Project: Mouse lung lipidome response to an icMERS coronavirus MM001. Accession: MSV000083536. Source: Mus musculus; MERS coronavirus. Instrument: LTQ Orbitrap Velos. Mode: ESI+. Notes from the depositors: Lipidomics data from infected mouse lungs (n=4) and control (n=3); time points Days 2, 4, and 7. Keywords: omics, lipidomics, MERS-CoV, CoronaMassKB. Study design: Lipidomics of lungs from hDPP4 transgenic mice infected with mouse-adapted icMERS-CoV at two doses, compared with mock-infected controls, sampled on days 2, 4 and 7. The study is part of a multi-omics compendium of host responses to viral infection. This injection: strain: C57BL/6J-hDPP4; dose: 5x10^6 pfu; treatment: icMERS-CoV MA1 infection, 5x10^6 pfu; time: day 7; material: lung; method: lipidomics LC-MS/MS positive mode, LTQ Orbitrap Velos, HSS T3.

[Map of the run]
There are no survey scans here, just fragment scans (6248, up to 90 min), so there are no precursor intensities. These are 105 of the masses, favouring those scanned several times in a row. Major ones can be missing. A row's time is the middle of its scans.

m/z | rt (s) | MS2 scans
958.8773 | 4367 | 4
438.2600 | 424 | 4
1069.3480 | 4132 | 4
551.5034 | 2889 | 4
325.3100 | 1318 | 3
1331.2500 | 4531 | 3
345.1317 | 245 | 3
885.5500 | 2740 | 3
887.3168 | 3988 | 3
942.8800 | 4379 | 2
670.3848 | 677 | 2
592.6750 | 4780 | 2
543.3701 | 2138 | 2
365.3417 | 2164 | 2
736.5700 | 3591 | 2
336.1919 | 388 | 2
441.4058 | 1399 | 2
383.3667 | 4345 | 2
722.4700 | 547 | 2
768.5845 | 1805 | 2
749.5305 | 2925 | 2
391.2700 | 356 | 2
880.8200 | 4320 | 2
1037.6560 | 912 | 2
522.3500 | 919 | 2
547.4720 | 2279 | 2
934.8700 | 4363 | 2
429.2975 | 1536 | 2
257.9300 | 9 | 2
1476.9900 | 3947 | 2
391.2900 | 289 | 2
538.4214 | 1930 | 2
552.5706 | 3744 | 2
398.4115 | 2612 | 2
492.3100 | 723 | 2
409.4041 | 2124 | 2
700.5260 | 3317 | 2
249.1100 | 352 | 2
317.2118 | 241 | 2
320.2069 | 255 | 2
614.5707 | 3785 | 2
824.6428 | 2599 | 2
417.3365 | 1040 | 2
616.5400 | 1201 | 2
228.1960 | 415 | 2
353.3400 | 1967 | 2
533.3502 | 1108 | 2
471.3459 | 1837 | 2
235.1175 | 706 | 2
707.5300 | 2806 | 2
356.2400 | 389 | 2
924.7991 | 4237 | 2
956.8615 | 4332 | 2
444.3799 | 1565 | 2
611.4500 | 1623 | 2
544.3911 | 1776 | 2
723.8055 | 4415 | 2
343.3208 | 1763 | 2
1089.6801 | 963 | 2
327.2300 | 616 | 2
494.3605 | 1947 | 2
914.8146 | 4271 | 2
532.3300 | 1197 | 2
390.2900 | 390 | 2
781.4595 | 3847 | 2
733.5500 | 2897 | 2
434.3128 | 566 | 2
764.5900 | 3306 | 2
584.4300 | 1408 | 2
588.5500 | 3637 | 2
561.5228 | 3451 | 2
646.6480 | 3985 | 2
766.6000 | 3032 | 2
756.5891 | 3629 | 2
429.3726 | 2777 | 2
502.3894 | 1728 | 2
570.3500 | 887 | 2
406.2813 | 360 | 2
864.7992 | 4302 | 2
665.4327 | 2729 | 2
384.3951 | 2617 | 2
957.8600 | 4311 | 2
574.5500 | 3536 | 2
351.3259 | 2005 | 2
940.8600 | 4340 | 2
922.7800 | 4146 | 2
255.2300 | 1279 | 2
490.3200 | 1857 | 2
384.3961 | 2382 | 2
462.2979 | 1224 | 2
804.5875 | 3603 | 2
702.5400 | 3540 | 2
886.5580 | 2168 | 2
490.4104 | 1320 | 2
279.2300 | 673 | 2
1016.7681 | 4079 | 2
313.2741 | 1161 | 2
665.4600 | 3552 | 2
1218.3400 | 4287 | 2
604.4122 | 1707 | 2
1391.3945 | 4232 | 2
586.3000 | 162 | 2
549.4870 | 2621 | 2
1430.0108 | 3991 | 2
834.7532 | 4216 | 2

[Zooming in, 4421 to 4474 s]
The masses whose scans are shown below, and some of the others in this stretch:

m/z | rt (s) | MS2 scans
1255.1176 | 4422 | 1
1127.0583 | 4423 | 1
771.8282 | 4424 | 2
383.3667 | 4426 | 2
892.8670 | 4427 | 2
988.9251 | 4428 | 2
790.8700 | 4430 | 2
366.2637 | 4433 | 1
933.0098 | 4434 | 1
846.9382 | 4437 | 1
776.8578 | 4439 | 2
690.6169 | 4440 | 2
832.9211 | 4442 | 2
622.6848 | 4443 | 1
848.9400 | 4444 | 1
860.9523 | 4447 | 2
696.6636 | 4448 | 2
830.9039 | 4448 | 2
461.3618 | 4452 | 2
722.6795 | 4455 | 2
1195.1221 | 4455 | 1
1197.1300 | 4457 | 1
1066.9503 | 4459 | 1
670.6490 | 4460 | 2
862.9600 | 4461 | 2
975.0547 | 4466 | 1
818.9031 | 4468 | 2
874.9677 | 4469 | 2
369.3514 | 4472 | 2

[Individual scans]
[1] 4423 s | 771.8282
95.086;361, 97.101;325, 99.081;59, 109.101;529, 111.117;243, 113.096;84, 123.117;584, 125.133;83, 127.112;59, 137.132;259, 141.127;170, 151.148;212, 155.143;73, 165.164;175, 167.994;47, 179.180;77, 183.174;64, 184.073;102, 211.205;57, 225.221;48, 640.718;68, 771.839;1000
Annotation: Fragments with one fitting formula: 165.164 C12H21+, 151.148 C11H19+, 137.132 C10H17+, 125.133 C9H17+, 123.117 C9H15+, 111.117 C8H15+, 109.101 C8H13+, 97.101 C7H13+, 95.086 C7H11+.

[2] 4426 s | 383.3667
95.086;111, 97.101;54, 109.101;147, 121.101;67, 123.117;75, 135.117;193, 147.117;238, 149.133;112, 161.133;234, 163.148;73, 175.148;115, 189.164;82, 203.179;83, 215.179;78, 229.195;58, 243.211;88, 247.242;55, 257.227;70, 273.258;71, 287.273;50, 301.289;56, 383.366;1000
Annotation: Composition C28H47+; not identified further. Class: Steroids and steroid derivatives.
Annotated peaks: 95.086: C7H11+; 97.101: C7H13+; 109.101: C8H13+; 121.101: C9H13+; 123.117: C9H15+; 135.117: C10H15+; 147.117: C11H15+; 149.133: C11H17+; 161.133: C12H17+; 163.148: C12H19+; 175.148: C13H19+; 189.164: C14H21+ (loss of C14H26); 203.179: C15H23+ (loss of C13H24); 215.179: C16H23+ (loss of C12H24); 229.195: C17H25+ (loss of C11H22); 243.211: C18H27+ (loss of C10H20); 247.242: C18H31+ (loss of C10H16); 257.227: C19H29+ (loss of C9H18); 273.258: C20H33+ (loss of C8H14); 287.273: C21H35+ (loss of C7H12); 301.289: C22H37+ (loss of C6H10); 383.366: precursor

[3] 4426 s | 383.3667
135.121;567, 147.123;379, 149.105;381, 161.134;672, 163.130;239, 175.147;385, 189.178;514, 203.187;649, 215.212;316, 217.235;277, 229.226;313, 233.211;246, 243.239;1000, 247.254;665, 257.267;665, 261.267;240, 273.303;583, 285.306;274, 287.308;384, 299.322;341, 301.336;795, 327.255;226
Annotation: Composition C28H47+; not identified further. This scan alone may not settle the call. Some main peaks are unassigned, so the spectrum may be mixed.

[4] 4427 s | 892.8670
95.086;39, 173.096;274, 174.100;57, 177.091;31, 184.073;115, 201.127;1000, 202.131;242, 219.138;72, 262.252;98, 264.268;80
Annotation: Best ion formula, uncertain: C57H114NO5+.
Annotated peaks: 173.096: C12H13O+; 201.127: C14H17O+; 219.138: C14H19O2+; 262.252: C18H32N+; 264.268: C18H34N+

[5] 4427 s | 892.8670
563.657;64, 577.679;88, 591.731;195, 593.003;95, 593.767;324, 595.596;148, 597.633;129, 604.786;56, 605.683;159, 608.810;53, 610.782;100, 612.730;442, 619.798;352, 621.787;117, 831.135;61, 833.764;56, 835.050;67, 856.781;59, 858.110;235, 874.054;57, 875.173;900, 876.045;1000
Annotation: Best ion formula, uncertain: C57H114NO5+.

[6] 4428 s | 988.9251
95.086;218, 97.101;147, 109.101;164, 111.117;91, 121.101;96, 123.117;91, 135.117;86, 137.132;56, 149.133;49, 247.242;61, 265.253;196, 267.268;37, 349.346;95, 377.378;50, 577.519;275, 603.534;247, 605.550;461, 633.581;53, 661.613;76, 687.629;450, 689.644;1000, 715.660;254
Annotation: triacylglycerol; TG 60:2; C63H118O6; [M+NH4]+.
Annotated peaks: 95.086: C7H11+; 97.101: C7H13+; 109.101: C8H13+; 111.117: C8H15+; 121.101: C9H13+; 123.117: C9H15+; 135.117: C10H15+; 137.132: C10H17+; 149.133: C11H17+; 247.242: C18H31+; 265.253: C18H33O+; 349.346: C24H45O+; 377.378: C26H49O+; 577.519: C37H69O4+; 603.534: C39H71O4+; 605.550: C39H73O4+; 633.581: C41H77O4+; 661.613: C43H81O4+; 687.629: C45H83O4+; 689.644: C45H85O4+; 715.660: C47H87O4+

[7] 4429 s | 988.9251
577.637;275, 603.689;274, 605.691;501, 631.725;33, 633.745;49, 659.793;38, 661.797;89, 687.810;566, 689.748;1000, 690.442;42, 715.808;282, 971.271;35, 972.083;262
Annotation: Best ion formula, uncertain: C63H122NO6+. This scan alone may not settle the call.

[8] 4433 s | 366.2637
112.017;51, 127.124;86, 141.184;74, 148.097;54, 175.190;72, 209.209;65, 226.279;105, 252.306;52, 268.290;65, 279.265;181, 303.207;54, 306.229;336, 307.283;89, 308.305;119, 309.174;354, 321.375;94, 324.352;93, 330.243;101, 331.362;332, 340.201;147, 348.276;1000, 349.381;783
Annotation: Best ion formula, uncertain: C21H36NO4+. Some main peaks are unassigned, so the spectrum may be mixed.

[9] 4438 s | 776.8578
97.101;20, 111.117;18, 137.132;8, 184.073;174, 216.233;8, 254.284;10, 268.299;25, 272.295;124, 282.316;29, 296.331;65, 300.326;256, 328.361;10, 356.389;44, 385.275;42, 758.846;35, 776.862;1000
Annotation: Losses from the precursor: H2O to 758.846. Fragments with one fitting formula: 111.117 C8H15+, 97.101 C7H13+.

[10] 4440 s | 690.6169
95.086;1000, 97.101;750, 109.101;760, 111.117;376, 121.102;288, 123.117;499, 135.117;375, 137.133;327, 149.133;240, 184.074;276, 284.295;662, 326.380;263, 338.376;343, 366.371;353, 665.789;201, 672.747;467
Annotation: Candidate ion formulas, none certain: C47H80NO2+, score 0.80. Top candidate: [M+NH4]+ of C47H76O2. Under C47H80NO2+: assigned product ions: 366.371 C24H48NO+, 338.376 C23H48N+, 326.380 C22H48N+, 284.295 C18H38NO+, 149.133 C11H17+, 137.133 C10H17+, 135.117 C10H15+, 123.117 C9H15+, 121.102 C9H13+, 111.117 C8H15+, 109.101 C8H13+, 97.101 C7H13+, 95.086 C7H11+.

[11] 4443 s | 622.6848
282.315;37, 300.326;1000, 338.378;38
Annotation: Best ion formula, uncertain: C42H88NO+.
Annotated peaks: 300.326: C19H42NO+

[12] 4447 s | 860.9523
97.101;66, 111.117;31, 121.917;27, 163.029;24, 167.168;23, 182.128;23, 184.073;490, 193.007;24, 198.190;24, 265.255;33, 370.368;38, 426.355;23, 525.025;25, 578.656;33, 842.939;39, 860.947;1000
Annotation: Fragments with one fitting formula: 111.117 C8H15+, 97.101 C7H13+.

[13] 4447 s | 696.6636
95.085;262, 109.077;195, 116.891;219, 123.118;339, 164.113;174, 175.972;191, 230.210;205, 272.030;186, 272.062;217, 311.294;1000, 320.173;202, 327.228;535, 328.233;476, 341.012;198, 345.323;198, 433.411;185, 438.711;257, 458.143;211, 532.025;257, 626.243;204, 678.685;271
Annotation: Best ion formula, uncertain: C47H86NO2+.

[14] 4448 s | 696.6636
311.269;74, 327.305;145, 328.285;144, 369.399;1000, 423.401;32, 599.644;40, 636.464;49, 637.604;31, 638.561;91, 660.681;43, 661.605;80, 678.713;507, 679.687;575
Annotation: Best ion formula, uncertain: C47H86NO2+. This scan alone may not settle the call.

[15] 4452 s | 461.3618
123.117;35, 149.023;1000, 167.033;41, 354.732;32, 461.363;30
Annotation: Likely formula C29H48O4 ([M+H]+, ion C29H49O4+). Class: Benzene and substituted derivatives.
Possible structures for C29H48O4 [M+H]+ (probability): 1-O-decyl 2-O-undecyl benzene-1,2-dicarboxylate, CCCCCCCCCCCOC(=O)c1ccccc1C(=O)OCCCCCCCCCC 0.16; 2-henicosoxycarbonylbenzoic acid, CCCCCCCCCCCCCCCCCCCCCOC(=O)c1ccccc1C(=O)O 0.10; 2-O-heptan-2-yl 1-O-tetradecyl benzene-1,2-dicarboxylate, CCCCCCCCCCCCCCOC(=O)c1ccccc1C(=O)OC(C)CCCCC 0.03; none of these 0.71
Annotated peaks: 149.023: C8H5O3+; 461.363: precursor

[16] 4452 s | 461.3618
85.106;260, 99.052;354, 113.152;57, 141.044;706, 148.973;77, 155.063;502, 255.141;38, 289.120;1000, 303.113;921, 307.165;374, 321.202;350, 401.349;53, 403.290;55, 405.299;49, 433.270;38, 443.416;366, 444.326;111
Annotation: Composition C29H49O4+; not identified further. This scan alone may not settle the call. Some main peaks are unassigned, so the spectrum may be mixed.

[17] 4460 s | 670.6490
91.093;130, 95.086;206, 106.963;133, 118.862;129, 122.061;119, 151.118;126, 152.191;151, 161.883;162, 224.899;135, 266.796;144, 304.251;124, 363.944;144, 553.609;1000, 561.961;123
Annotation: Fragments with one fitting formula: 122.061 C7H8NO+, 95.086 C7H11+.

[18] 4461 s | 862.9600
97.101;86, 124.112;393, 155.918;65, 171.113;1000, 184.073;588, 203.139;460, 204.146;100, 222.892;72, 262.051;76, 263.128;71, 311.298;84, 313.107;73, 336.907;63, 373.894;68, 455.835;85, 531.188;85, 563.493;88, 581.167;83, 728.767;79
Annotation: Fragments with one fitting formula: 124.112 C8H14N+, 97.101 C7H13+.

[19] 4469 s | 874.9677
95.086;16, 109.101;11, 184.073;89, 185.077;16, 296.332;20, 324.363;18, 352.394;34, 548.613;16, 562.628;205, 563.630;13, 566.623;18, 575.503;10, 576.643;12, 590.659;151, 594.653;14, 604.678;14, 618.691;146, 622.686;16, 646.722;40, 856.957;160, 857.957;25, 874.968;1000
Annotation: Losses from the precursor: H2O to 856.957. Fragments with one fitting formula: 109.101 C8H13+, 95.086 C7H11+.

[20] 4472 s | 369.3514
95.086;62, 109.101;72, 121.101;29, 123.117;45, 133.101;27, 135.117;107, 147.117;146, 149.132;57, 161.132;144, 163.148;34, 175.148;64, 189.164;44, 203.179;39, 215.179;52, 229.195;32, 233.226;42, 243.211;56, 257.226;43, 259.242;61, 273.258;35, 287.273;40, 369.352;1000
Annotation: Composition C27H45+; not identified further. Class: Steroids and steroid derivatives.
Annotated peaks: 95.086: C7H11+; 109.101: C8H13+; 121.101: C9H13+; 123.117: C9H15+; 133.101: C10H13+; 135.117: C10H15+; 147.117: C11H15+; 149.132: C11H17+; 161.132: C12H17+; 163.148: C12H19+; 175.148: C13H19+ (loss of C14H26); 189.164: C14H21+ (loss of C13H24); 203.179: C15H23+ (loss of C12H22); 215.179: C16H23+ (loss of C11H22); 229.195: C17H25+ (loss of C10H20); 233.226: C17H29+ (loss of C10H16); 243.211: C18H27+ (loss of C9H18); 257.226: C19H29+ (loss of C8H16); 259.242: C19H31+ (loss of C8H14); 273.258: C20H33+ (loss of C7H12); 287.273: C21H35+ (loss of C6H10); 369.352: precursor

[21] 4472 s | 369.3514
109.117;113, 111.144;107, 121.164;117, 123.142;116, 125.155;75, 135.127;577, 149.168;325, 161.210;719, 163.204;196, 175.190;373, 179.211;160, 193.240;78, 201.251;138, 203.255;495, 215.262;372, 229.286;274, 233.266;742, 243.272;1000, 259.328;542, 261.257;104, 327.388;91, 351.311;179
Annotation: Composition C27H45+; not identified further. This scan alone may not settle the call. Some main peaks are unassigned, so the spectrum may be mixed.

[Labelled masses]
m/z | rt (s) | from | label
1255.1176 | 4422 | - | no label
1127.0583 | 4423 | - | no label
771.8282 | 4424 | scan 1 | no label
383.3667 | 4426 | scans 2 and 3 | C28H47+
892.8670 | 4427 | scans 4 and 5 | tentatively C57H114NO5+
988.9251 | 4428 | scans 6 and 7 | TG 60:2, C63H118O6 [M+NH4]+
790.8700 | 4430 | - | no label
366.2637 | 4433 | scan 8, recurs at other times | tentatively C21H36NO4+ (the spectrum may be mixed) (perhaps background, or a peak's tail)
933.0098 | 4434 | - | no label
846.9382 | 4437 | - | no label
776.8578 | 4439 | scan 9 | no label
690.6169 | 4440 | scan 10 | no label
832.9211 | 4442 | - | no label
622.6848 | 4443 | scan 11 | tentatively C42H88NO+
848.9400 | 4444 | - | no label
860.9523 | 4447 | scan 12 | no label
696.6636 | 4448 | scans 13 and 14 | tentatively C47H86NO2+
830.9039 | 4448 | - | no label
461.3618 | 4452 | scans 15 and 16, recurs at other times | probably C29H48O4 [M+H]+ (perhaps background, or a peak's tail)
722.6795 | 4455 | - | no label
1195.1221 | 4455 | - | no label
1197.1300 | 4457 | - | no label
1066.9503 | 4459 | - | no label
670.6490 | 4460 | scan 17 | no label
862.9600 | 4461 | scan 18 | no label
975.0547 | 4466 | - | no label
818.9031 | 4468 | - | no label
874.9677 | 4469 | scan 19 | no label
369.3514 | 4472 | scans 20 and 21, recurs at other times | C27H45+ (perhaps background, or a peak's tail)